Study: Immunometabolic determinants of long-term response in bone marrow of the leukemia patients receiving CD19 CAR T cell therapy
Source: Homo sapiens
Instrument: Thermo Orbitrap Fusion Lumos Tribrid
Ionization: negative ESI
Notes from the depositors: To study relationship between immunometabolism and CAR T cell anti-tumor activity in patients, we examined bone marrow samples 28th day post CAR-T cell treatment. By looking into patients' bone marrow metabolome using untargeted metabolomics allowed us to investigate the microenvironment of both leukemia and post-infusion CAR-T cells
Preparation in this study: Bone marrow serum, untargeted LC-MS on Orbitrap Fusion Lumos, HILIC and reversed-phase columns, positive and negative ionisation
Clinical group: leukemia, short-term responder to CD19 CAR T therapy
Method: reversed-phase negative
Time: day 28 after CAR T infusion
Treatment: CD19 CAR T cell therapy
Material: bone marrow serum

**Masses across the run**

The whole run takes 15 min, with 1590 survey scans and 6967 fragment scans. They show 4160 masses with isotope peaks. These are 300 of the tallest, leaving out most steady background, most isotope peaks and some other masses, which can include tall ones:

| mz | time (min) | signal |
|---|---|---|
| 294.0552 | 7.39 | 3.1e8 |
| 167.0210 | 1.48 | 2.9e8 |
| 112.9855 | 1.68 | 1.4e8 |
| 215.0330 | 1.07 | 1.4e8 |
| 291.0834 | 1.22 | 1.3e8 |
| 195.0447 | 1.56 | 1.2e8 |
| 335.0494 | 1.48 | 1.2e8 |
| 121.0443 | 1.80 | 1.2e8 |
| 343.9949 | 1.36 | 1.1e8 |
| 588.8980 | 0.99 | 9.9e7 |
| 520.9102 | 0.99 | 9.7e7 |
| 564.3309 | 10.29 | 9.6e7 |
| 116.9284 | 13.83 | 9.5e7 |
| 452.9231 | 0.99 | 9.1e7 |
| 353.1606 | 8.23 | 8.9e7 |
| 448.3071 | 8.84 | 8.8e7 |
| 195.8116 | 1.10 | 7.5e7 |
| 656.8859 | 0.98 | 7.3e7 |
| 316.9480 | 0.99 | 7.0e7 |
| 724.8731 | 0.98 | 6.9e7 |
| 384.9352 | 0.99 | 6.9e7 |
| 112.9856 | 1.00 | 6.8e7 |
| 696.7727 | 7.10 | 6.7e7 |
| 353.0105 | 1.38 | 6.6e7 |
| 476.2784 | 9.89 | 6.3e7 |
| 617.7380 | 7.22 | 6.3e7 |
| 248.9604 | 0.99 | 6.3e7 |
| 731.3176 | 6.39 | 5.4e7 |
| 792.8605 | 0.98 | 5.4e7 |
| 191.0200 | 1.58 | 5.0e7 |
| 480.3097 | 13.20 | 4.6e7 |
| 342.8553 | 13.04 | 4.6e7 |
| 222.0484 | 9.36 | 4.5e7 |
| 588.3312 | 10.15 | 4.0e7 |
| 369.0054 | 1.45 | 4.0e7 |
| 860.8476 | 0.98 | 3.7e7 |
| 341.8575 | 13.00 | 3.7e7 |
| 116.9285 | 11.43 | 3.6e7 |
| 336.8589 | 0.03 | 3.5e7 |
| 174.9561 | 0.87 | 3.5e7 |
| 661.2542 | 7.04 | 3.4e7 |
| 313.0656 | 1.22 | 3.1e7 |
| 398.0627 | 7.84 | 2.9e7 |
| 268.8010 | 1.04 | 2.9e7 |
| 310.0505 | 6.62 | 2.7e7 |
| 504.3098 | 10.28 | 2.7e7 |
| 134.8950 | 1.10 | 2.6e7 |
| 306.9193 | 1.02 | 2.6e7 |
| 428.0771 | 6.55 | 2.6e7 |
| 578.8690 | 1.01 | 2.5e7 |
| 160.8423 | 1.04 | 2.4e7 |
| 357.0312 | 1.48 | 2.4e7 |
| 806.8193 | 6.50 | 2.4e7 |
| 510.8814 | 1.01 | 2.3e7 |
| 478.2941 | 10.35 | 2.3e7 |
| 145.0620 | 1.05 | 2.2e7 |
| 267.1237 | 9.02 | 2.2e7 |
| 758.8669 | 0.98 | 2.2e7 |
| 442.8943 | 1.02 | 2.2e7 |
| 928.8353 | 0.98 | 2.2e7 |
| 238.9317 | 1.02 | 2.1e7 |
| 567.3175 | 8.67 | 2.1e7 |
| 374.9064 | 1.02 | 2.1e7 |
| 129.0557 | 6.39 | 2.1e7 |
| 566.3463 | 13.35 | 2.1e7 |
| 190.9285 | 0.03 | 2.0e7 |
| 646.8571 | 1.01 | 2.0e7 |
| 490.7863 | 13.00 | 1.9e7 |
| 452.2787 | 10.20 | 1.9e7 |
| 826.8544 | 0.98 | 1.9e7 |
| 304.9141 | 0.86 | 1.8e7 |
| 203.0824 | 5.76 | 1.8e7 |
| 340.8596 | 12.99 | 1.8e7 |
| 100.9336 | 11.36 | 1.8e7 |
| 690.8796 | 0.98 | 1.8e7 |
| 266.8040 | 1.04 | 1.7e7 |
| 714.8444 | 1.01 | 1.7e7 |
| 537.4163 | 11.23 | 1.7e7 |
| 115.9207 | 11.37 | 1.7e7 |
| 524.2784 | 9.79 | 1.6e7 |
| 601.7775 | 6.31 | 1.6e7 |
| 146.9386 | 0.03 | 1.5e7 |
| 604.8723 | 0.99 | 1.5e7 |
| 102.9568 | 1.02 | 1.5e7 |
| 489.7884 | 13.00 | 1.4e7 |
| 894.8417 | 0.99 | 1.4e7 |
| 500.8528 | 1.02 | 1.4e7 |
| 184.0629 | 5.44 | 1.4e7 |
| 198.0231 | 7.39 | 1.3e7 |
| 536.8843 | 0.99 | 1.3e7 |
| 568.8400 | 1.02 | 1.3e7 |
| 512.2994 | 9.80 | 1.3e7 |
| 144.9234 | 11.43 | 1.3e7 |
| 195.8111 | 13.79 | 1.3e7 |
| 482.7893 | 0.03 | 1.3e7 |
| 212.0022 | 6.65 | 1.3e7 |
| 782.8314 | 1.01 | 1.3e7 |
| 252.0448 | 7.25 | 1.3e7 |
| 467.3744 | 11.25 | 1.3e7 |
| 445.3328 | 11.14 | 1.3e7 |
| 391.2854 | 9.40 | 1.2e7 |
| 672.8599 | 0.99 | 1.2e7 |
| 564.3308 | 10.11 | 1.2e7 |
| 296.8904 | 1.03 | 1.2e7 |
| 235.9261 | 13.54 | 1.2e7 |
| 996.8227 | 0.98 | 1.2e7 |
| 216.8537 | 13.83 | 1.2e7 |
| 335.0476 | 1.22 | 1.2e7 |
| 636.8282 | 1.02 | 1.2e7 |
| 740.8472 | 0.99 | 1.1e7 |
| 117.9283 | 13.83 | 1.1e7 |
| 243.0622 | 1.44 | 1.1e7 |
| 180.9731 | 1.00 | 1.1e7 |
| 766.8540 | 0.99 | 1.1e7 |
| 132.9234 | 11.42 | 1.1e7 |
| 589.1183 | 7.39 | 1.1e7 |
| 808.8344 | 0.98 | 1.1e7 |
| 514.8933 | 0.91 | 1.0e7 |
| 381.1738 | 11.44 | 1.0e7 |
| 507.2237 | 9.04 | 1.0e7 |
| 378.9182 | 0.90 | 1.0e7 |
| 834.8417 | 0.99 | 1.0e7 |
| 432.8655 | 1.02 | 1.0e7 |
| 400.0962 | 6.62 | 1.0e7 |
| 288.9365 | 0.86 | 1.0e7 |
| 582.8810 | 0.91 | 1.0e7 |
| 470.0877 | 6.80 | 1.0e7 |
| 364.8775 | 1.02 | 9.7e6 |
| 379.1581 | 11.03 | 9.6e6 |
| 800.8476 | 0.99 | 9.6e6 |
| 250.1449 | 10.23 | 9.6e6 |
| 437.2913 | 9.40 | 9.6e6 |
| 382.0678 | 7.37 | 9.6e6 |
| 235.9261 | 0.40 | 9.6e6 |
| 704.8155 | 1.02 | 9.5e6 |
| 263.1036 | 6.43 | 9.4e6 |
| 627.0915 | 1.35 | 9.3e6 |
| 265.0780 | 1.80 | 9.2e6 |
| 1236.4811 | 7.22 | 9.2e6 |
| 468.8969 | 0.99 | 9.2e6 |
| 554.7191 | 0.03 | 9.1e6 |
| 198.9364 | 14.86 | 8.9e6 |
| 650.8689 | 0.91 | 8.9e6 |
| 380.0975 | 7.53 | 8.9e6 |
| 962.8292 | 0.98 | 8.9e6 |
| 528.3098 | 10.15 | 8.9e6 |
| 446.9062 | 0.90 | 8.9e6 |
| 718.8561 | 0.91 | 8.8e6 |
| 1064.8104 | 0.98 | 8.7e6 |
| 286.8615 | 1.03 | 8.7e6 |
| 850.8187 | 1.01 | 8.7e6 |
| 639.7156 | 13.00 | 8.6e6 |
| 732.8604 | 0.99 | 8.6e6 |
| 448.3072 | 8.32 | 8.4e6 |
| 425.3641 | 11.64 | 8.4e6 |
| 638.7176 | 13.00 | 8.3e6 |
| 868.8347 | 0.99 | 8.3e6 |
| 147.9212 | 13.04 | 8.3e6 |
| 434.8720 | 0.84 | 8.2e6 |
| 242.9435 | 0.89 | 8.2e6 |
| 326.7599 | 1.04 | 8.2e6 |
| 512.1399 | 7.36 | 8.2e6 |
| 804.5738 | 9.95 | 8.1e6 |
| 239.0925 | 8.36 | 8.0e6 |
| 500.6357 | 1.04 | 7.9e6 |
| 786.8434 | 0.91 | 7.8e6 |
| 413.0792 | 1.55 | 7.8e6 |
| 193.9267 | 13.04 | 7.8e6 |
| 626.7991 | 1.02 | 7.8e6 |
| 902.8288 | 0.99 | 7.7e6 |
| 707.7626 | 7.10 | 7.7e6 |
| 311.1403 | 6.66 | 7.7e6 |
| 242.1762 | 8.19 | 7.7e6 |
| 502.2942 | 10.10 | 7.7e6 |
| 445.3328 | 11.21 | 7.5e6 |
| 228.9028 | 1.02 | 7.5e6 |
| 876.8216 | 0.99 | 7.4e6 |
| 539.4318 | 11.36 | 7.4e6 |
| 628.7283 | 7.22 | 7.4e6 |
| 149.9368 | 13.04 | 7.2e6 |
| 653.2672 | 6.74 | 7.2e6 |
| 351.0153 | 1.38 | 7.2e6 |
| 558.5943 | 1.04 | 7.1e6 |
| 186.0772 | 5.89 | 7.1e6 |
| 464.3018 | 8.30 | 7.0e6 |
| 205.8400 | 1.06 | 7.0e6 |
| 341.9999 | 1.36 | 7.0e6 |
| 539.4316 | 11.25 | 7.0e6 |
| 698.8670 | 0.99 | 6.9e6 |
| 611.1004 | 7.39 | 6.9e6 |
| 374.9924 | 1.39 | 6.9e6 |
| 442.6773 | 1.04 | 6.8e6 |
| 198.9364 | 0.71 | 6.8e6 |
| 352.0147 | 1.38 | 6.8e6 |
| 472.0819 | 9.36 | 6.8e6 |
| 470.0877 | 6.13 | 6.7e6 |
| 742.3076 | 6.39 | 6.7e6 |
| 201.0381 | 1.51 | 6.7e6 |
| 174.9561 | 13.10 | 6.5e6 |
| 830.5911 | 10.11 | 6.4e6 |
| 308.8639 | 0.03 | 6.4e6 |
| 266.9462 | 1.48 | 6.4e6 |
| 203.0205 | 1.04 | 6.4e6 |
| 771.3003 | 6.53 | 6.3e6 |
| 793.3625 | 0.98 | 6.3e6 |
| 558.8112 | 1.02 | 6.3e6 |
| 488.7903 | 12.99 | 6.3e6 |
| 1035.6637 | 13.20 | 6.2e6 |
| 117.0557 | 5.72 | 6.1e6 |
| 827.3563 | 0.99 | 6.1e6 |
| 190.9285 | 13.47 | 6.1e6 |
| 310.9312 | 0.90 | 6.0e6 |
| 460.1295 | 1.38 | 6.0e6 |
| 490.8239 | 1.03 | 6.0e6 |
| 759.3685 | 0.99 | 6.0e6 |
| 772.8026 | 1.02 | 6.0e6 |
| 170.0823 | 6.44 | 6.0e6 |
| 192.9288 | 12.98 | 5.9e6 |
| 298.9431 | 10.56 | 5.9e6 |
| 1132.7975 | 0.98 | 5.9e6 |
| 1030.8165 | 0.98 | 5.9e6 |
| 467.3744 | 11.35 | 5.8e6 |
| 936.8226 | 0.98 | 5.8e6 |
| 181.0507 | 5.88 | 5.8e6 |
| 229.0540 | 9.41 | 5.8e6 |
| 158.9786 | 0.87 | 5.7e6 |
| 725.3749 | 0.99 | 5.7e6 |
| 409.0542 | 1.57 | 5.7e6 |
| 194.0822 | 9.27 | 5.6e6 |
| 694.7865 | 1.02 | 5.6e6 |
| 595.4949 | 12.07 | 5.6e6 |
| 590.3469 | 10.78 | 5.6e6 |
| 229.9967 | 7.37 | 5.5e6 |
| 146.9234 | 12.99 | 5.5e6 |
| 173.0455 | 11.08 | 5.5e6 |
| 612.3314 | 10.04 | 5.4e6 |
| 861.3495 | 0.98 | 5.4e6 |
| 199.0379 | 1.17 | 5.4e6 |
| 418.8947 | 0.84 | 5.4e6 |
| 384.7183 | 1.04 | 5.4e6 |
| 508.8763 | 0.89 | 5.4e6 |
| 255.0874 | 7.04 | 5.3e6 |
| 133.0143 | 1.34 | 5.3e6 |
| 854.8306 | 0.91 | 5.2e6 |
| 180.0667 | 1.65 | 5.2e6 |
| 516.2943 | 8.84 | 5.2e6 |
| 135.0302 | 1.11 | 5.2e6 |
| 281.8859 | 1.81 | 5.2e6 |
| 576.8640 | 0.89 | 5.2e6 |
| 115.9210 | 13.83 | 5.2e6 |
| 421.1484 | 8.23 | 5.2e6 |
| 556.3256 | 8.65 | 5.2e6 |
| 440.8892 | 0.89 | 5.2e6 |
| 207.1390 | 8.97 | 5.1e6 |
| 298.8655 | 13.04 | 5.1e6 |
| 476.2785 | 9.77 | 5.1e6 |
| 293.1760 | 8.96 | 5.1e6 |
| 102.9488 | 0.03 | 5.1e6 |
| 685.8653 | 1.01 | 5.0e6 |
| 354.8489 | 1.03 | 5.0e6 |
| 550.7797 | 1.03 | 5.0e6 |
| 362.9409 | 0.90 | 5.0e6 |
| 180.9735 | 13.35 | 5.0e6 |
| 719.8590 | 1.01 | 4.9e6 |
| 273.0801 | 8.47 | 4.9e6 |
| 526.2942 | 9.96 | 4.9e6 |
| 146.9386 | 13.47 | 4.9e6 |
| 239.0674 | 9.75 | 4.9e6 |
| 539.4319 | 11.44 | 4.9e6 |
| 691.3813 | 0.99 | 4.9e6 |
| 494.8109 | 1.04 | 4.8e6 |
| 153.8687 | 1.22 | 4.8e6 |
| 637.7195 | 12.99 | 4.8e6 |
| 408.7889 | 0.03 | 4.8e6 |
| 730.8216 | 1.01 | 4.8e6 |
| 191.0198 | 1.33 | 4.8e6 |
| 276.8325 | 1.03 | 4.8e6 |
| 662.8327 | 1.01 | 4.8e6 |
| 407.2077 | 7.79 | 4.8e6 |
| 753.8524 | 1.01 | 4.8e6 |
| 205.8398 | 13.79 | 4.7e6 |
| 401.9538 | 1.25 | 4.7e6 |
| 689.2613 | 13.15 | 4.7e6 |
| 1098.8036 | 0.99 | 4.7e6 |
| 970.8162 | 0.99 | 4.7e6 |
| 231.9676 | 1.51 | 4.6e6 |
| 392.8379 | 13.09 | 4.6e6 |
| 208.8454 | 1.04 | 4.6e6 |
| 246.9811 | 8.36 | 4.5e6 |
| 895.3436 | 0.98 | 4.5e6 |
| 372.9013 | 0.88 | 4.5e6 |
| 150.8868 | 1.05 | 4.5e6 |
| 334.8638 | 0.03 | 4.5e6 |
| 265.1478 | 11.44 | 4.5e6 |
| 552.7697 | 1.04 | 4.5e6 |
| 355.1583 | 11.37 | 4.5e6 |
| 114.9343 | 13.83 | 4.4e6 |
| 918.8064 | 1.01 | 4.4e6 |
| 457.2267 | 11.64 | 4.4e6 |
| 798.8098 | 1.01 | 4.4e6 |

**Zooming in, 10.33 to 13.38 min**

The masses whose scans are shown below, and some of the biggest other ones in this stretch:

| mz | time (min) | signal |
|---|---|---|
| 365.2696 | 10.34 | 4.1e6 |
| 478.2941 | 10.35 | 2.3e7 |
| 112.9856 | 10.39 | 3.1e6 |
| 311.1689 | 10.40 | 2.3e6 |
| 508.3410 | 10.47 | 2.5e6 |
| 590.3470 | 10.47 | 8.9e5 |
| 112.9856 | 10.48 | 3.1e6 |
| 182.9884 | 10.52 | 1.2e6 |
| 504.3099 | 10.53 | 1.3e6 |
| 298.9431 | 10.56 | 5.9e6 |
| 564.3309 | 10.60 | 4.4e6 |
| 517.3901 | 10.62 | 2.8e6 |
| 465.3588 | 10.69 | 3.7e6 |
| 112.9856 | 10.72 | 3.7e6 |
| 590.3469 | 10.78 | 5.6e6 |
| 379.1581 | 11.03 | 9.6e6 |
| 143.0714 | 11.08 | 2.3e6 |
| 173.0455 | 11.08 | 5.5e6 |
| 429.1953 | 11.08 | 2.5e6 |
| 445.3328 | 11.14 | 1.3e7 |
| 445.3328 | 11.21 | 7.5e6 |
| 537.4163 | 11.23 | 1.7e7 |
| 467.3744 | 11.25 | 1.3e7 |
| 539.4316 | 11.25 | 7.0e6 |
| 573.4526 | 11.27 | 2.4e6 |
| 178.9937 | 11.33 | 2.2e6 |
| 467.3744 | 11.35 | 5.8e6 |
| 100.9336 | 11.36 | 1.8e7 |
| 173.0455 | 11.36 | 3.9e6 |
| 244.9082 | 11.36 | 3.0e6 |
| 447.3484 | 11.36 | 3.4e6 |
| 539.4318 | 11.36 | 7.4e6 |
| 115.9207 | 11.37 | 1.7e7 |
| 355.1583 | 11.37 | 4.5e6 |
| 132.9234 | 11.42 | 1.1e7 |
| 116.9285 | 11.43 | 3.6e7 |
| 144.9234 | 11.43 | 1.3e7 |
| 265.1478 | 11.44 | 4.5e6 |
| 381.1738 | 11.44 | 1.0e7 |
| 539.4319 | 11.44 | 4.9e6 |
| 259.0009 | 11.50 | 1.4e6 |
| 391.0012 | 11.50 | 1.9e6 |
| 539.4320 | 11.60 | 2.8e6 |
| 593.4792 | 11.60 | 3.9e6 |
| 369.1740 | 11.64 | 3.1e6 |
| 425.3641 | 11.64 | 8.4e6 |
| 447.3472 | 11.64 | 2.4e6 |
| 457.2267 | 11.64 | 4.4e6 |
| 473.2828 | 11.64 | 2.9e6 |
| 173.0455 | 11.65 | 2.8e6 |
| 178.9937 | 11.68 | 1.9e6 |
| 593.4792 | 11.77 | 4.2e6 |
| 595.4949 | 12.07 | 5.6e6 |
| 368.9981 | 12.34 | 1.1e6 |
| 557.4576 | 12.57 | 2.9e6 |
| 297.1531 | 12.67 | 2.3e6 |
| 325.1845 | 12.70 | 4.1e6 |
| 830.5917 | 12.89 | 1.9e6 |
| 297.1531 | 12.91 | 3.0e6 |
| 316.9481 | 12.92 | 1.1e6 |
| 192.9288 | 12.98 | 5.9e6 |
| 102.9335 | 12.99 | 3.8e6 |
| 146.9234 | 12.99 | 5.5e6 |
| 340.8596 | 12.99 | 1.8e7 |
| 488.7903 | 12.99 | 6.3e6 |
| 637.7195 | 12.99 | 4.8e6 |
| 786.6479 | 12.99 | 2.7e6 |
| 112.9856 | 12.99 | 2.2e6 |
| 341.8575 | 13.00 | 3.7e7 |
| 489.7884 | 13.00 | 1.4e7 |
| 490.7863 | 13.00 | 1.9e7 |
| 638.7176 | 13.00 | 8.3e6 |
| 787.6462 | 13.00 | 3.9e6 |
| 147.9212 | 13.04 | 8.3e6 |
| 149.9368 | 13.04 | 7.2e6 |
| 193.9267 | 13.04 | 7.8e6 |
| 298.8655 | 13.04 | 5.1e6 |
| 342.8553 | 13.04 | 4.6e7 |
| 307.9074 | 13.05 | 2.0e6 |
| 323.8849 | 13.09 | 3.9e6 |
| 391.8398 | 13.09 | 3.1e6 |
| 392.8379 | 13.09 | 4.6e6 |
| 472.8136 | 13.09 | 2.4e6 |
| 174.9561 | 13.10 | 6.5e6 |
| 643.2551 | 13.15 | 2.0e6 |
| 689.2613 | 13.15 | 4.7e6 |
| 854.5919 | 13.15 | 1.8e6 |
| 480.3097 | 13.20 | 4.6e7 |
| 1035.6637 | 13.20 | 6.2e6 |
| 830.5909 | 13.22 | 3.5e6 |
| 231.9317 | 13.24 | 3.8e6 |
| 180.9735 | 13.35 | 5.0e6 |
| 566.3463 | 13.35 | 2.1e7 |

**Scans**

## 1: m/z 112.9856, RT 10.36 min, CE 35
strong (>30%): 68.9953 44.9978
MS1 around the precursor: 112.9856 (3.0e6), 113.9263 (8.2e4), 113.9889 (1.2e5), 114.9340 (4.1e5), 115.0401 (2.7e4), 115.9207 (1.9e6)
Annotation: Ion formula C2F3O2-; adduct and structure open. Likely class: Carboxylic acids and derivatives. May be an in-source fragment.
Peaks:
  m/z 68.9953 CF3- (CO2 lost)

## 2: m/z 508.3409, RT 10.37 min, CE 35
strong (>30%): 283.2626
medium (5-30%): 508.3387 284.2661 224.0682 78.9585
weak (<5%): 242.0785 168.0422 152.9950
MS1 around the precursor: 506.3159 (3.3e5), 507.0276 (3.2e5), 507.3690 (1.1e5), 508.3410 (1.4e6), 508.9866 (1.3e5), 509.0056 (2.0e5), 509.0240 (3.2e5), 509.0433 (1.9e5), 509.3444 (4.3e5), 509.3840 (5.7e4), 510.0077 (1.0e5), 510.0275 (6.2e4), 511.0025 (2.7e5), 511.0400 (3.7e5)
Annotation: Ion formula C25H51NO7P-; adduct and structure open. Likely class: Glycerophospholipids.
Peaks:
  m/z 78.9585 O3P-
  m/z 224.0682 C7H15NO5P-
  m/z 283.2626 C18H35O2-
  m/z 508.3387 precursor

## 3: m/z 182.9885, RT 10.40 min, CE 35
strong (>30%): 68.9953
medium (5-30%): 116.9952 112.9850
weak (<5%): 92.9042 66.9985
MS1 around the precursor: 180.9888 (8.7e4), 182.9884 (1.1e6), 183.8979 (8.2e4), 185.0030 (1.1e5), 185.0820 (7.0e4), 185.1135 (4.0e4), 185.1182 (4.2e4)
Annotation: Ion formula C3HF6O2-; adduct and structure open. Likely class: Organooxygen compounds.
Peaks:
  m/z 68.9953 CF3-
  m/z 112.9850 C2F3O2- (CHF3 lost)

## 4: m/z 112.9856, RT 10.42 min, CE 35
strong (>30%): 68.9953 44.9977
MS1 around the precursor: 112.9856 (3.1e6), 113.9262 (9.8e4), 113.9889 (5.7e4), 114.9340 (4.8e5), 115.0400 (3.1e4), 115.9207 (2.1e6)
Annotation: Ion formula C2F3O2-; adduct and structure open. Likely class: Carboxylic acids and derivatives. May be an in-source fragment.
Peaks:
  m/z 68.9953 CF3- (CO2 lost)

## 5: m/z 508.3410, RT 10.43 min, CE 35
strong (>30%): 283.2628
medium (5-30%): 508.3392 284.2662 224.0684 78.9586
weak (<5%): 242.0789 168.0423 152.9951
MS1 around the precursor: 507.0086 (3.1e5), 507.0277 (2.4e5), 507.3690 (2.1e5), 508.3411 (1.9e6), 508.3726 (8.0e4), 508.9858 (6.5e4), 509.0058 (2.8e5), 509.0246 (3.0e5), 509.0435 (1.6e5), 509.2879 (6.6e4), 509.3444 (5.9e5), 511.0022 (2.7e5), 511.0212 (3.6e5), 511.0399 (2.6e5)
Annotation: Ion formula C25H51NO7P-; adduct and structure open. Likely class: Glycerophospholipids.
Peaks:
  m/z 78.9586 O3P-
  m/z 224.0684 C7H15NO5P-
  m/z 283.2628 C18H35O2-
  m/z 508.3392 precursor

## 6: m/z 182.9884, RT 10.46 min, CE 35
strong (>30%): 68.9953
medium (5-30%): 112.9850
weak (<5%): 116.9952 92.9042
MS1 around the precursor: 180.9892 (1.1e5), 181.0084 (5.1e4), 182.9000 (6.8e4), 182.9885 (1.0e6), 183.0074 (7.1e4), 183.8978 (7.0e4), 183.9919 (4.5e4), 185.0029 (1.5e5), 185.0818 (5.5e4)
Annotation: Ion formula C3HF6O2-; adduct and structure open. Likely class: Organooxygen compounds.
Peaks:
  m/z 68.9953 CF3-
  m/z 112.9850 C2F3O2- (CHF3 lost)

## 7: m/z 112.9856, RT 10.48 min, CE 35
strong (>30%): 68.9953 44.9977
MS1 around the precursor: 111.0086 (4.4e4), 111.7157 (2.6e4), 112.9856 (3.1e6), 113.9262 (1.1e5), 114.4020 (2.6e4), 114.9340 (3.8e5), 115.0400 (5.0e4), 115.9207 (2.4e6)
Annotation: Ion formula C2F3O2-; adduct and structure open. Likely class: Carboxylic acids and derivatives. May be an in-source fragment.
Peaks:
  m/z 68.9953 CF3- (CO2 lost)

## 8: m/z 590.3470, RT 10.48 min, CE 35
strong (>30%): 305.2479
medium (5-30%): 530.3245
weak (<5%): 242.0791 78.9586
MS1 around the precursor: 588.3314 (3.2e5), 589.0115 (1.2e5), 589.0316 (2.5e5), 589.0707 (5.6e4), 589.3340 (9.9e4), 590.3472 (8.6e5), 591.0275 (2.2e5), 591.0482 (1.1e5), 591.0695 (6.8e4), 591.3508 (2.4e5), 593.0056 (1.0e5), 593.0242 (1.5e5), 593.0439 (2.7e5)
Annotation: lysophosphatidylcholine; LPC 20:3; C28H52NO7P; [M+HCOO]-.

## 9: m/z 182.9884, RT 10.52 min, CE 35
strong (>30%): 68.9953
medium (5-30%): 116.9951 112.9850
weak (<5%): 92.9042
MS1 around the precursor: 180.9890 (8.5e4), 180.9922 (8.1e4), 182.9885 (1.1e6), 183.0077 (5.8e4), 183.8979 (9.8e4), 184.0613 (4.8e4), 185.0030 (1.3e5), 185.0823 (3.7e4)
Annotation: Ion formula C3HF6O2-; adduct and structure open. Likely class: Organooxygen compounds.
Peaks:
  m/z 68.9953 CF3-
  m/z 112.9850 C2F3O2- (CHF3 lost)

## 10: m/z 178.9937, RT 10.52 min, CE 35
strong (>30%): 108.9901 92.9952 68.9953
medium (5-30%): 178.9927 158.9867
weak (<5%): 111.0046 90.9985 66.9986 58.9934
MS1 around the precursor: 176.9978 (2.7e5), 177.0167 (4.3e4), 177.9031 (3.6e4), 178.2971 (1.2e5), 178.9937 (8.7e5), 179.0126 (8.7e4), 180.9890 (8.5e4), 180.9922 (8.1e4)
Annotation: Ion formula C4HF6O-; adduct and structure open.
Peaks:
  m/z 68.9953 CF3-
  m/z 92.9952 C3F3- (CHF3O lost)
  m/z 108.9901 C3F3O- (CHF3 lost)
  m/z 158.9867 C4F5O- (HF lost)
  m/z 178.9927 precursor

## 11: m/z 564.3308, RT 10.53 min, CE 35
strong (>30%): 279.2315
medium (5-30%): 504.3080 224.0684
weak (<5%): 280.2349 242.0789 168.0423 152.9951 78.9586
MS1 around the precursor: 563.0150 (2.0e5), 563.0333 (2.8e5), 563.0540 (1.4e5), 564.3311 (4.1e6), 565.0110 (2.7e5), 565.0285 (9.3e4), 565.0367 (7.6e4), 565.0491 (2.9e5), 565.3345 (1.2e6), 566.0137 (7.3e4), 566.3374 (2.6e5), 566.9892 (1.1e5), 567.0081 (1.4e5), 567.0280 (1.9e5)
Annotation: LPC 18:2, C26H50NO7P, [M+HCOO]-; lysophosphatidylcholine by its class-specific fragments.
Peaks:
  m/z 78.9586 O3P-
  m/z 224.0684 C7H15NO5P-
  m/z 279.2315 C18H31O2-
  m/z 504.3080 C25H47NO7P- (C2H4O2 lost)

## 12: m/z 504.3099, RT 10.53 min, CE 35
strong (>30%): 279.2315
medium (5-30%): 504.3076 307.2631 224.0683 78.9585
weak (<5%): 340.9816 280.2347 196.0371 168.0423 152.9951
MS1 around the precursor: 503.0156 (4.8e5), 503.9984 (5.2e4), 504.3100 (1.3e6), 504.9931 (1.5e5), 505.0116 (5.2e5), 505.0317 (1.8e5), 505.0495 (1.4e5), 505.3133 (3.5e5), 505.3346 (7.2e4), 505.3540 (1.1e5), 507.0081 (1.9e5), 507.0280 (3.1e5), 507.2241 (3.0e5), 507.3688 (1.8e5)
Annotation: Level 3: LPE 20:2 | C25H48NO7P | [M-H]-. Double-bond position and branching are not determined.
Peaks:
  m/z 78.9585 O3P-
  m/z 224.0683 C7H15NO5P-
  m/z 279.2315 C18H31O2-
  m/z 307.2631 C20H35O2-
  m/z 504.3076 precursor

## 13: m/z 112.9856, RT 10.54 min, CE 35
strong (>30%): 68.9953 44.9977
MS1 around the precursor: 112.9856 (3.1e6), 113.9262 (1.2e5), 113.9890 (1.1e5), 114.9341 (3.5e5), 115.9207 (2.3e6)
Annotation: Ion formula C2F3O2-; adduct and structure open. May be an in-source fragment.
Peaks:
  m/z 68.9953 CF3- (CO2 lost)

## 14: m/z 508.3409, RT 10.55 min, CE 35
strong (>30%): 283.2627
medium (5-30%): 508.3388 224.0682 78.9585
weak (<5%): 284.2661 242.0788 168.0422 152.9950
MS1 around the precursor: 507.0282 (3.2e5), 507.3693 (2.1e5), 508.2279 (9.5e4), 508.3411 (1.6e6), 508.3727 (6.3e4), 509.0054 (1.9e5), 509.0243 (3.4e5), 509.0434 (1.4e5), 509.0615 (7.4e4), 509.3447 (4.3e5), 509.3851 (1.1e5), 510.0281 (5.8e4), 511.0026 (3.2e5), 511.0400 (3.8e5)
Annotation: Ion formula C25H51NO7P-; adduct and structure open.
Peaks:
  m/z 78.9585 O3P-
  m/z 224.0682 C7H15NO5P-
  m/z 283.2627 C18H35O2-
  m/z 508.3388 precursor

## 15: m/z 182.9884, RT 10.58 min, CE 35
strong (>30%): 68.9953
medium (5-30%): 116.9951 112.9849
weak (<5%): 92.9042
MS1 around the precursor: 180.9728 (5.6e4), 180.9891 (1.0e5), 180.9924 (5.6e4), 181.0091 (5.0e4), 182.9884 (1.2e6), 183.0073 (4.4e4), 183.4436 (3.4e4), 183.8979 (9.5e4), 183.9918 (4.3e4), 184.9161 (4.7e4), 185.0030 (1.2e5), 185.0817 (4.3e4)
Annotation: Ion formula C3HF6O2-; adduct and structure open. Likely class: Organooxygen compounds.
Peaks:
  m/z 68.9953 CF3-
  m/z 112.9849 C2F3O2- (CHF3 lost)

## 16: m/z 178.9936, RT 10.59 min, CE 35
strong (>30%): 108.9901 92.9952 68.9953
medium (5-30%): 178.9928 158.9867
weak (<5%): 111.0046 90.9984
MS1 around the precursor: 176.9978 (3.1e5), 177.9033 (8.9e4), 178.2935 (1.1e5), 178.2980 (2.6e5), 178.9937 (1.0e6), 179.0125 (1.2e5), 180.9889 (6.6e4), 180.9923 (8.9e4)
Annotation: Ion formula C4HF6O-; adduct and structure open.
Peaks:
  m/z 68.9953 CF3-
  m/z 92.9952 C3F3- (CHF3O lost)
  m/z 108.9901 C3F3O- (CHF3 lost)
  m/z 158.9867 C4F5O- (HF lost)
  m/z 178.9928 precursor

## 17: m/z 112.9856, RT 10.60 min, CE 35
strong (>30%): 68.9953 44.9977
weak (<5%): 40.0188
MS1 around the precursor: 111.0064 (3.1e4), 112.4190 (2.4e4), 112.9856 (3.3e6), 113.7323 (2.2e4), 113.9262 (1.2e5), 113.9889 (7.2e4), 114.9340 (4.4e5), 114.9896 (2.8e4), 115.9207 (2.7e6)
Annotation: Ion formula C2F3O2-; adduct and structure open. Likely class: Carboxylic acids and derivatives. May be an in-source fragment.
Peaks:
  m/z 68.9953 CF3- (CO2 lost)

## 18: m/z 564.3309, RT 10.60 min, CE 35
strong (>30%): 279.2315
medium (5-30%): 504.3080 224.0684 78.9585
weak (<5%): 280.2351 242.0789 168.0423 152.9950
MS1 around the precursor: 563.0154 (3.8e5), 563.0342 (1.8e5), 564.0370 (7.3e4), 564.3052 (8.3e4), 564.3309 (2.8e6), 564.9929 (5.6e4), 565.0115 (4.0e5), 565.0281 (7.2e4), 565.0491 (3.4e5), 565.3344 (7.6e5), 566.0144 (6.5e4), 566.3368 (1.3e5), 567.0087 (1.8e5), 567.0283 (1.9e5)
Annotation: Level 3: LPC 18:2 | C26H50NO7P | [M+HCOO]-. The chain is known only by its carbons and double bonds.
Peaks:
  m/z 78.9585 O3P-
  m/z 224.0684 C7H15NO5P-
  m/z 279.2315 C18H31O2-
  m/z 504.3080 C25H47NO7P- (C2H4O2 lost)

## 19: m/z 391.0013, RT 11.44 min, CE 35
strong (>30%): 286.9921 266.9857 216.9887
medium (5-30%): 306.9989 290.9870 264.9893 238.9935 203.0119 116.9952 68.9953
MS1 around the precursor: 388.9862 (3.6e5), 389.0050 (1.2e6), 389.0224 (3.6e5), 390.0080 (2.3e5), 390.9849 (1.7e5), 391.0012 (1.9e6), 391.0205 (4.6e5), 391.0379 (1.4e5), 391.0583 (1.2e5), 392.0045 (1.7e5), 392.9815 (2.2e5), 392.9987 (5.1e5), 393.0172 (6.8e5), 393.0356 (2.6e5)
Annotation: Unknown.

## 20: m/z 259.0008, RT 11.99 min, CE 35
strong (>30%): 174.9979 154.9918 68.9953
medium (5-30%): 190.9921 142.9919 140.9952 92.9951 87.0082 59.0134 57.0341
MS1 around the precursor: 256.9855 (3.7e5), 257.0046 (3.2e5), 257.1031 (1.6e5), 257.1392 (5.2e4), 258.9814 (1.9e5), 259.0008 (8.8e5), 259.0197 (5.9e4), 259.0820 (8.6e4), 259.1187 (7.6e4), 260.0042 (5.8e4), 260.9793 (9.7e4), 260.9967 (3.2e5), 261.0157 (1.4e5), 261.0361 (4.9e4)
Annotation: Not annotated.

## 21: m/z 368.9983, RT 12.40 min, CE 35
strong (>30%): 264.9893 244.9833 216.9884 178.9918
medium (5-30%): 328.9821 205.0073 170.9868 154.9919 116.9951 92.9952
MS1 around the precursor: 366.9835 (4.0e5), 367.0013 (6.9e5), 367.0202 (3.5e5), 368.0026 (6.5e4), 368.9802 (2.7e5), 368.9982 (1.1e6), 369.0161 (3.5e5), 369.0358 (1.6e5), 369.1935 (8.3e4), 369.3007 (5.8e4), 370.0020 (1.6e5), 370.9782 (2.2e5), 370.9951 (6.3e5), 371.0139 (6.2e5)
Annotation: Unknown.

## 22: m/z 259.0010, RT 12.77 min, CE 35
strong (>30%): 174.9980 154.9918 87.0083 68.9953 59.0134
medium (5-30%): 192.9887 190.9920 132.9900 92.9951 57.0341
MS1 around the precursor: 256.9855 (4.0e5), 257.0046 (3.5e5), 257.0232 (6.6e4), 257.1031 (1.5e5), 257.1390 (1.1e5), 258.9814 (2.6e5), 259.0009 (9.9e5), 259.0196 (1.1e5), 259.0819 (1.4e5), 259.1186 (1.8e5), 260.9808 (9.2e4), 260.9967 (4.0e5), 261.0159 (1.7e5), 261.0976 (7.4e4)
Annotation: No confident match or formula.

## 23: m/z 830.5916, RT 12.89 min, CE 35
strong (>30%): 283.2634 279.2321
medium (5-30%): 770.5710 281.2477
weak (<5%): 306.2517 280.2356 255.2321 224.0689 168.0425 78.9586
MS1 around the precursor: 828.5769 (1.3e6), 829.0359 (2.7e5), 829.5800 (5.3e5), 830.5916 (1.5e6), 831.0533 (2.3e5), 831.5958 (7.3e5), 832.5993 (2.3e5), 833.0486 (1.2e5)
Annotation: Likely formula C44H84NO8P ([M+HCOO]-, ion C45H85NO10P-).
Peaks:
  m/z 78.9586 O3P-
  m/z 168.0425 C4H11NO4P-
  m/z 279.2321 C18H31O2-
  m/z 281.2477 C18H33O2-
  m/z 283.2634 C18H35O2-

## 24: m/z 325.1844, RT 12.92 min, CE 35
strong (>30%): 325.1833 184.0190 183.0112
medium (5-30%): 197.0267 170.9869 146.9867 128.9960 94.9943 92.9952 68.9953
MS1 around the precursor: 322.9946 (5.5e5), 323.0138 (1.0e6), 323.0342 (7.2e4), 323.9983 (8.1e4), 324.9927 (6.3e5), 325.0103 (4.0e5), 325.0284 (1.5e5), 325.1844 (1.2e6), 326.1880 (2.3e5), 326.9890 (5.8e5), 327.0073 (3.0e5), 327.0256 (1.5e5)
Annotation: Likely formula C18H30O3S ([M-H]-, ion C18H29O3S-). Likely class: Benzene and substituted derivatives.
Peaks:
  m/z 183.0112 C8H7O3S-
  m/z 184.0190 C8H8O3S-•
  m/z 197.0267 C9H9O3S-
  m/z 325.1833 precursor
Candidates for C18H30O3S [M-H]-, with the chance of each:
  4-dodecan-3-ylbenzenesulfonic acid, CCCCCCCCCC(CC)c1ccc(S(=O)(=O)O)cc1: 33%
  4-dodecan-2-ylbenzenesulfonic acid, CCCCCCCCCCC(C)c1ccc(S(=O)(=O)O)cc1: 6%
  Dodecylbenzenesulfonic acid, CCCCCCCCCCCCc1ccc(S(=O)(=O)O)cc1: 3%
  other: 58%

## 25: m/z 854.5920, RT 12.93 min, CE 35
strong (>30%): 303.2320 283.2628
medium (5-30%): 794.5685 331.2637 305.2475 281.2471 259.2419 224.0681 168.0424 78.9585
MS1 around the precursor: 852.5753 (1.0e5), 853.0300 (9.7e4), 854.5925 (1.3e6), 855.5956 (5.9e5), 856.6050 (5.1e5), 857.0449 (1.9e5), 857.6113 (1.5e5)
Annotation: [M+HCOO]- of PC 18:0_20:4, C46H84NO8P (rule-based lipid annotation). Double-bond positions are not determined.
Peaks:
  m/z 78.9585 O3P-
  m/z 168.0424 C4H11NO4P-
  m/z 224.0681 C7H15NO5P-
  m/z 259.2419 C19H31-
  m/z 281.2471 C18H33O2-
  m/z 283.2628 C18H35O2-
  m/z 303.2320 C20H31O2-
  m/z 305.2475 C20H33O2-

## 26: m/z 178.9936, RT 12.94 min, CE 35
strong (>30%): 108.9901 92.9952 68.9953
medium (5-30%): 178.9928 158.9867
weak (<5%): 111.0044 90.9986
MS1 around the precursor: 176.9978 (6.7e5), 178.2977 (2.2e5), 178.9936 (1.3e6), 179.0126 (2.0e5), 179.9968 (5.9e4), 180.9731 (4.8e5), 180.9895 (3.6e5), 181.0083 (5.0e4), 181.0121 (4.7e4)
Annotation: Ion formula C4HF6O-; adduct and structure open.
Peaks:
  m/z 68.9953 CF3-
  m/z 92.9952 C3F3- (CHF3O lost)
  m/z 108.9901 C3F3O- (CHF3 lost)
  m/z 158.9867 C4F5O- (HF lost)
  m/z 178.9928 precursor

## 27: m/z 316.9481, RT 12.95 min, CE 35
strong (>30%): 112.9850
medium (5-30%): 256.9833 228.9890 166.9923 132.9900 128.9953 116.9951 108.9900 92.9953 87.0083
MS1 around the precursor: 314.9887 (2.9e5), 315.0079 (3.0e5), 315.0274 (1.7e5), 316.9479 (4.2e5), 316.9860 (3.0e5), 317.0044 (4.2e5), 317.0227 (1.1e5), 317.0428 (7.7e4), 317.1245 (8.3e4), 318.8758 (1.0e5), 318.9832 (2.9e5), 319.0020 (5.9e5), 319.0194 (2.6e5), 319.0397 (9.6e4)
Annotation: Unknown. The spectrum may be mixed.

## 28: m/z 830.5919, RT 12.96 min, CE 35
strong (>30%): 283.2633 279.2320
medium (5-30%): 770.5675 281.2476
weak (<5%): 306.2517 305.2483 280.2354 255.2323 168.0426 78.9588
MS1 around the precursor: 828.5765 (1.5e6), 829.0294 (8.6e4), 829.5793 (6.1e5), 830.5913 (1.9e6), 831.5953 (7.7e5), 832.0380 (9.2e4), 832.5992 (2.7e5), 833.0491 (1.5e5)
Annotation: Lipid: PC 36:2 (C44H84NO8P, [M+HCOO]-).
Peaks:
  m/z 78.9588 O3P-
  m/z 168.0426 C4H11NO4P-
  m/z 279.2320 C18H31O2-
  m/z 281.2476 C18H33O2-
  m/z 283.2633 C18H35O2-
  m/z 770.5675 C43H81NO8P- (C2H4O2 lost)

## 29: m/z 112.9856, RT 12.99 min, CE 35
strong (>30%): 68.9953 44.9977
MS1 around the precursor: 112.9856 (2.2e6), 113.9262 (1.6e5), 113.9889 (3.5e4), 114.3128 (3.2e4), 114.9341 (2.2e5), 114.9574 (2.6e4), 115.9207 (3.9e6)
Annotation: Ion formula C2F3O2-; adduct and structure open. Likely class: Carboxylic acids and derivatives. May be an in-source fragment.
Peaks:
  m/z 68.9953 CF3- (CO2 lost)

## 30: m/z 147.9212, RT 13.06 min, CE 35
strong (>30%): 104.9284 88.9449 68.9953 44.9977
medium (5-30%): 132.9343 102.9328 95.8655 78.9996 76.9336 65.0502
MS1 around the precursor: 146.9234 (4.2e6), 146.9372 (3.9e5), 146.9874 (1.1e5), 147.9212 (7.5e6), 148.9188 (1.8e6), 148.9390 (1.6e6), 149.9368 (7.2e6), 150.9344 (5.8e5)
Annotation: Likely inorganic or metal-containing ion.

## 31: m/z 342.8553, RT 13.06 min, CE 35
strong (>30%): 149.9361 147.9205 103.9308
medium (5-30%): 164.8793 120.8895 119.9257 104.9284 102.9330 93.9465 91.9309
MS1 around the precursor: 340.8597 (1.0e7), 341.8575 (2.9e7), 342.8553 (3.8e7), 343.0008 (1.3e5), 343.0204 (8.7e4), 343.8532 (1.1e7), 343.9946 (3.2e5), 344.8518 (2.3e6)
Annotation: Likely inorganic or metal-containing ion.

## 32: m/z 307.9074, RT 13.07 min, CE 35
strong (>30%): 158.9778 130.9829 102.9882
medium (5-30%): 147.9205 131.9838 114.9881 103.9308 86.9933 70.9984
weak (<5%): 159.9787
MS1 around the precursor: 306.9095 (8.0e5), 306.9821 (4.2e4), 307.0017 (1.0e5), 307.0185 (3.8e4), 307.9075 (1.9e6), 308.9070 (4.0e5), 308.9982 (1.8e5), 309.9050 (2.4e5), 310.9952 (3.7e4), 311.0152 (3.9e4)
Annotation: Likely inorganic or metal-containing ion.

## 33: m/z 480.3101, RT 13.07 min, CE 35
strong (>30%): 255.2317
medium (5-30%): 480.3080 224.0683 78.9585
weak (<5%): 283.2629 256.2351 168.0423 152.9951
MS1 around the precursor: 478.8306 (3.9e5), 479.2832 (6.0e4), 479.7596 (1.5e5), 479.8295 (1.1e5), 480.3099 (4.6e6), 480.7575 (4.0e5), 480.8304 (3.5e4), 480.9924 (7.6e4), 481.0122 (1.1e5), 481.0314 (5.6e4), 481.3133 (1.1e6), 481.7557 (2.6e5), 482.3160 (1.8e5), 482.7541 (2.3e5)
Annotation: Ion formula C23H47NO7P-; adduct and structure open.
Peaks:
  m/z 78.9585 O3P-
  m/z 224.0683 C7H15NO5P-
  m/z 255.2317 C16H31O2-
  m/z 480.3080 precursor

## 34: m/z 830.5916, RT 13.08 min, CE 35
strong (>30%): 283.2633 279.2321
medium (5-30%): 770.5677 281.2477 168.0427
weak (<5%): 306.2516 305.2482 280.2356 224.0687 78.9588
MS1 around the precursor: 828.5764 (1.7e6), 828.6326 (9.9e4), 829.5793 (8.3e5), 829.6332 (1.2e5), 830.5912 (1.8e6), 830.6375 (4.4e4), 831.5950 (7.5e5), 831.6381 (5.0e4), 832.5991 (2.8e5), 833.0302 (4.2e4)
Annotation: Fragments are those of a phosphatidylcholine. Mass fits PC 36:2, C44H84NO8P, as [M+HCOO]-. Sum composition; the individual chains are not resolved.
Peaks:
  m/z 168.0427 C4H11NO4P-
  m/z 279.2321 C18H31O2-
  m/z 281.2477 C18H33O2-
  m/z 283.2633 C18H35O2-
  m/z 770.5677 C43H81NO8P- (C2H4O2 lost)

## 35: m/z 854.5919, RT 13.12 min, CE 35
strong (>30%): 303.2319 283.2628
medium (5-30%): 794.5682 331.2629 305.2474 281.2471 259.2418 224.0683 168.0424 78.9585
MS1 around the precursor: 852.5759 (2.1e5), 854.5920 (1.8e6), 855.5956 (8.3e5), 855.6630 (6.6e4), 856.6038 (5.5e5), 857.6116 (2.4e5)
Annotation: [M+HCOO]- of PC 18:0_20:4, C46H84NO8P (rule-based lipid annotation).
Peaks:
  m/z 78.9585 O3P-
  m/z 168.0424 C4H11NO4P-
  m/z 224.0683 C7H15NO5P-
  m/z 259.2418 C19H31-
  m/z 281.2471 C18H33O2-
  m/z 283.2628 C18H35O2-
  m/z 303.2319 C20H31O2-
  m/z 305.2474 C20H33O2-
  m/z 331.2629 C22H35O2-
  m/z 794.5682 C45H81NO8P- (C2H4O2 lost)

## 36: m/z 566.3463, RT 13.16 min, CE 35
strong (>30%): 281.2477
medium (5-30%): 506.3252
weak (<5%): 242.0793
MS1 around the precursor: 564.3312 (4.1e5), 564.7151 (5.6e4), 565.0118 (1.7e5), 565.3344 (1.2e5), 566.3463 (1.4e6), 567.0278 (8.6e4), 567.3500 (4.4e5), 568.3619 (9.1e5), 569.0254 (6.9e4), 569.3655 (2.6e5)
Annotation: Level 3: LPC 18:1 | C26H52NO7P | [M+HCOO]-. Double-bond position and branching are not determined.
Peaks:
  m/z 281.2477 C18H33O2-

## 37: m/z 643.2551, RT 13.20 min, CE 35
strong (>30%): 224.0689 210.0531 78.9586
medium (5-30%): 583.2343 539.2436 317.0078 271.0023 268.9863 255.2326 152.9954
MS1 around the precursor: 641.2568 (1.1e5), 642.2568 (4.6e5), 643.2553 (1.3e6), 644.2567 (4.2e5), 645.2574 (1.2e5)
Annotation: Precursor ion composition C29H37FN8O6P-; no structure assigned.
Peaks:
  m/z 78.9586 O3P-

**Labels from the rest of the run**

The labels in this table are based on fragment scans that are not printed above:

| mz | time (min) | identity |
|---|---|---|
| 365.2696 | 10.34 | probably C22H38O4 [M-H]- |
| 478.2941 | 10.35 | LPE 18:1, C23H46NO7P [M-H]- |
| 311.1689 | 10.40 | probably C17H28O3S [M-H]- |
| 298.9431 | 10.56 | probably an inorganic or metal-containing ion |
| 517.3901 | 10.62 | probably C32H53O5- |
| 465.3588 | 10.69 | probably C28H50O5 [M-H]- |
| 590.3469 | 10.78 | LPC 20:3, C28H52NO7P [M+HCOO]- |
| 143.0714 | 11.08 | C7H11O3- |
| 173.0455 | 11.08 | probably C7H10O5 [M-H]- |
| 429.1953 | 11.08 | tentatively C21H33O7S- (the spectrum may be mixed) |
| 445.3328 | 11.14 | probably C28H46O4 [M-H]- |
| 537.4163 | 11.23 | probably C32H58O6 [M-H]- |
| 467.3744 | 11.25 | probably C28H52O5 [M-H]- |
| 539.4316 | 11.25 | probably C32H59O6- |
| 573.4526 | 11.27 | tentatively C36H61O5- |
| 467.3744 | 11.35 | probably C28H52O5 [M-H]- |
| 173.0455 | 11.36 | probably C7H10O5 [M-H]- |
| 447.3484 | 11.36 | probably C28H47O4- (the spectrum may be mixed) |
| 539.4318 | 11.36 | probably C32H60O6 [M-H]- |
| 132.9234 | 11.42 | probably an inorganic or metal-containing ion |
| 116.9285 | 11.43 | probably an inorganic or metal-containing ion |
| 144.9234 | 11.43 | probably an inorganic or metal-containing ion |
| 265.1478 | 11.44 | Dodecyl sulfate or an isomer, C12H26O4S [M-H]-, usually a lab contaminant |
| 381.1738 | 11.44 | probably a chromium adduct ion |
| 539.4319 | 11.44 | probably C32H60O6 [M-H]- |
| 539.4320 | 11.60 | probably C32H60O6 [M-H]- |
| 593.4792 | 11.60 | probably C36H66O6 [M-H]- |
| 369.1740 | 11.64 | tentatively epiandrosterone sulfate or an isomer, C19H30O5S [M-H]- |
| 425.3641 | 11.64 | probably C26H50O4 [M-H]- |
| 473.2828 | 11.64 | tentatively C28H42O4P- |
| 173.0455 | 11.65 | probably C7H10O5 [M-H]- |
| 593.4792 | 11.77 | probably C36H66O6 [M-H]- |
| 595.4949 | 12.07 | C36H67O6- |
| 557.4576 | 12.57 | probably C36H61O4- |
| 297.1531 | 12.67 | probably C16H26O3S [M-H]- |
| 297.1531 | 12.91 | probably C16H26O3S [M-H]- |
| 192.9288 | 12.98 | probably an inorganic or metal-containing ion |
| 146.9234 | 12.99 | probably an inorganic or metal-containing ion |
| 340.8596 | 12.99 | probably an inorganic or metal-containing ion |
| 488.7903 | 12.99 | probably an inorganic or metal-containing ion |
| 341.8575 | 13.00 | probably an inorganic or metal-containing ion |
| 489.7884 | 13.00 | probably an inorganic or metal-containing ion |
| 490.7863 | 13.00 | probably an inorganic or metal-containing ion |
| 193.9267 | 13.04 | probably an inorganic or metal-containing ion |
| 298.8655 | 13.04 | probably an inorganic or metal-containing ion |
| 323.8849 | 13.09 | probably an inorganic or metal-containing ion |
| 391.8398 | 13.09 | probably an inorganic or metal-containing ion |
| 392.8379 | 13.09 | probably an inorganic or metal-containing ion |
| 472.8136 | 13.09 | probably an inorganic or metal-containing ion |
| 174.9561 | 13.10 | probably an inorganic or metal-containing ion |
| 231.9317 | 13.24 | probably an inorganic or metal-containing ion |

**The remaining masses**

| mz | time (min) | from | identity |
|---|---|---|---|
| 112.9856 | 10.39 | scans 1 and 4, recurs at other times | C2F3O2- (perhaps background, or a peak's tail) |
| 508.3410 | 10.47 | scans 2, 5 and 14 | C25H51NO7P- |
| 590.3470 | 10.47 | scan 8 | LPC 20:3, C28H52NO7P [M+HCOO]- |
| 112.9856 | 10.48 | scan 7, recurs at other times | C2F3O2- (perhaps background, or a peak's tail) |
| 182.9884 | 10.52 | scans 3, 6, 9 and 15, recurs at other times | C3HF6O2- (perhaps background, or a peak's tail) |
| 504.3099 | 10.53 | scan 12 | LPE 20:2, C25H48NO7P [M-H]- |
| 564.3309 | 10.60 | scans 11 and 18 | LPC 18:2, C26H50NO7P [M+HCOO]- |
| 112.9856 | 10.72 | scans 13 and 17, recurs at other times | C2F3O2- (perhaps background, or a peak's tail) |
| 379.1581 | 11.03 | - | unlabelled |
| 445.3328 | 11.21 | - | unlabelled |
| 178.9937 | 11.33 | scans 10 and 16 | C4HF6O- |
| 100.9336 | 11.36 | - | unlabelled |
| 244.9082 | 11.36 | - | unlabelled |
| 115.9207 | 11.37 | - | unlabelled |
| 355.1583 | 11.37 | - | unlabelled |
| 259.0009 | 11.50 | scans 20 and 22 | unlabelled |
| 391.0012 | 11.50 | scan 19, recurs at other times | unlabelled (perhaps background, or a peak's tail) |
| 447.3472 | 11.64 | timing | probably [M+Na-2H]- of the molecule that gives 425.3641 (C26H50O4) |
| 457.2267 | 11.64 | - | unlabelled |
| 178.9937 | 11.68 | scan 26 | C4HF6O- |
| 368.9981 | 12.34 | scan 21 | unlabelled |
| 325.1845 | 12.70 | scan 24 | probably C18H30O3S [M-H]- |
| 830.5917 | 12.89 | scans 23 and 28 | PC 36:2, C44H84NO8P [M+HCOO]- |
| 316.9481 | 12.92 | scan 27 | unlabelled |
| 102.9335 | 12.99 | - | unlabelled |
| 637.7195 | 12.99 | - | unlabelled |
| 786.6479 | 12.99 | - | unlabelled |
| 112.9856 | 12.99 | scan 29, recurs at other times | C2F3O2- (perhaps background, or a peak's tail) |
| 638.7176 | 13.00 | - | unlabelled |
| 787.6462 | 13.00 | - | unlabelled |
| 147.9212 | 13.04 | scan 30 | probably an inorganic or metal-containing ion |
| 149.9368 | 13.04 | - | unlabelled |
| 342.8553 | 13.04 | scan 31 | probably an inorganic or metal-containing ion |
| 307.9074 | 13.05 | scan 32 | probably an inorganic or metal-containing ion |
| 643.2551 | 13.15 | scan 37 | C29H37FN8O6P- |
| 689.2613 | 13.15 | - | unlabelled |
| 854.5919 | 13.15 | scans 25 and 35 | PC 18:0_20:4, C46H84NO8P [M+HCOO]- |
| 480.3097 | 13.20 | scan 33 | C23H47NO7P- |
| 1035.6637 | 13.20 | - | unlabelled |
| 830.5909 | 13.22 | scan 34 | PC 36:2, C44H84NO8P [M+HCOO]- |
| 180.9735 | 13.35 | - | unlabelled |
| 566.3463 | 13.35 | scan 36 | LPC 18:1, C26H52NO7P [M+HCOO]- |

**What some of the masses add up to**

- At 11.64 min, 2 masses probably come from one molecule, C26H50O4: 425.3641 [M-H]- and 447.3472 [M+Na-2H]-.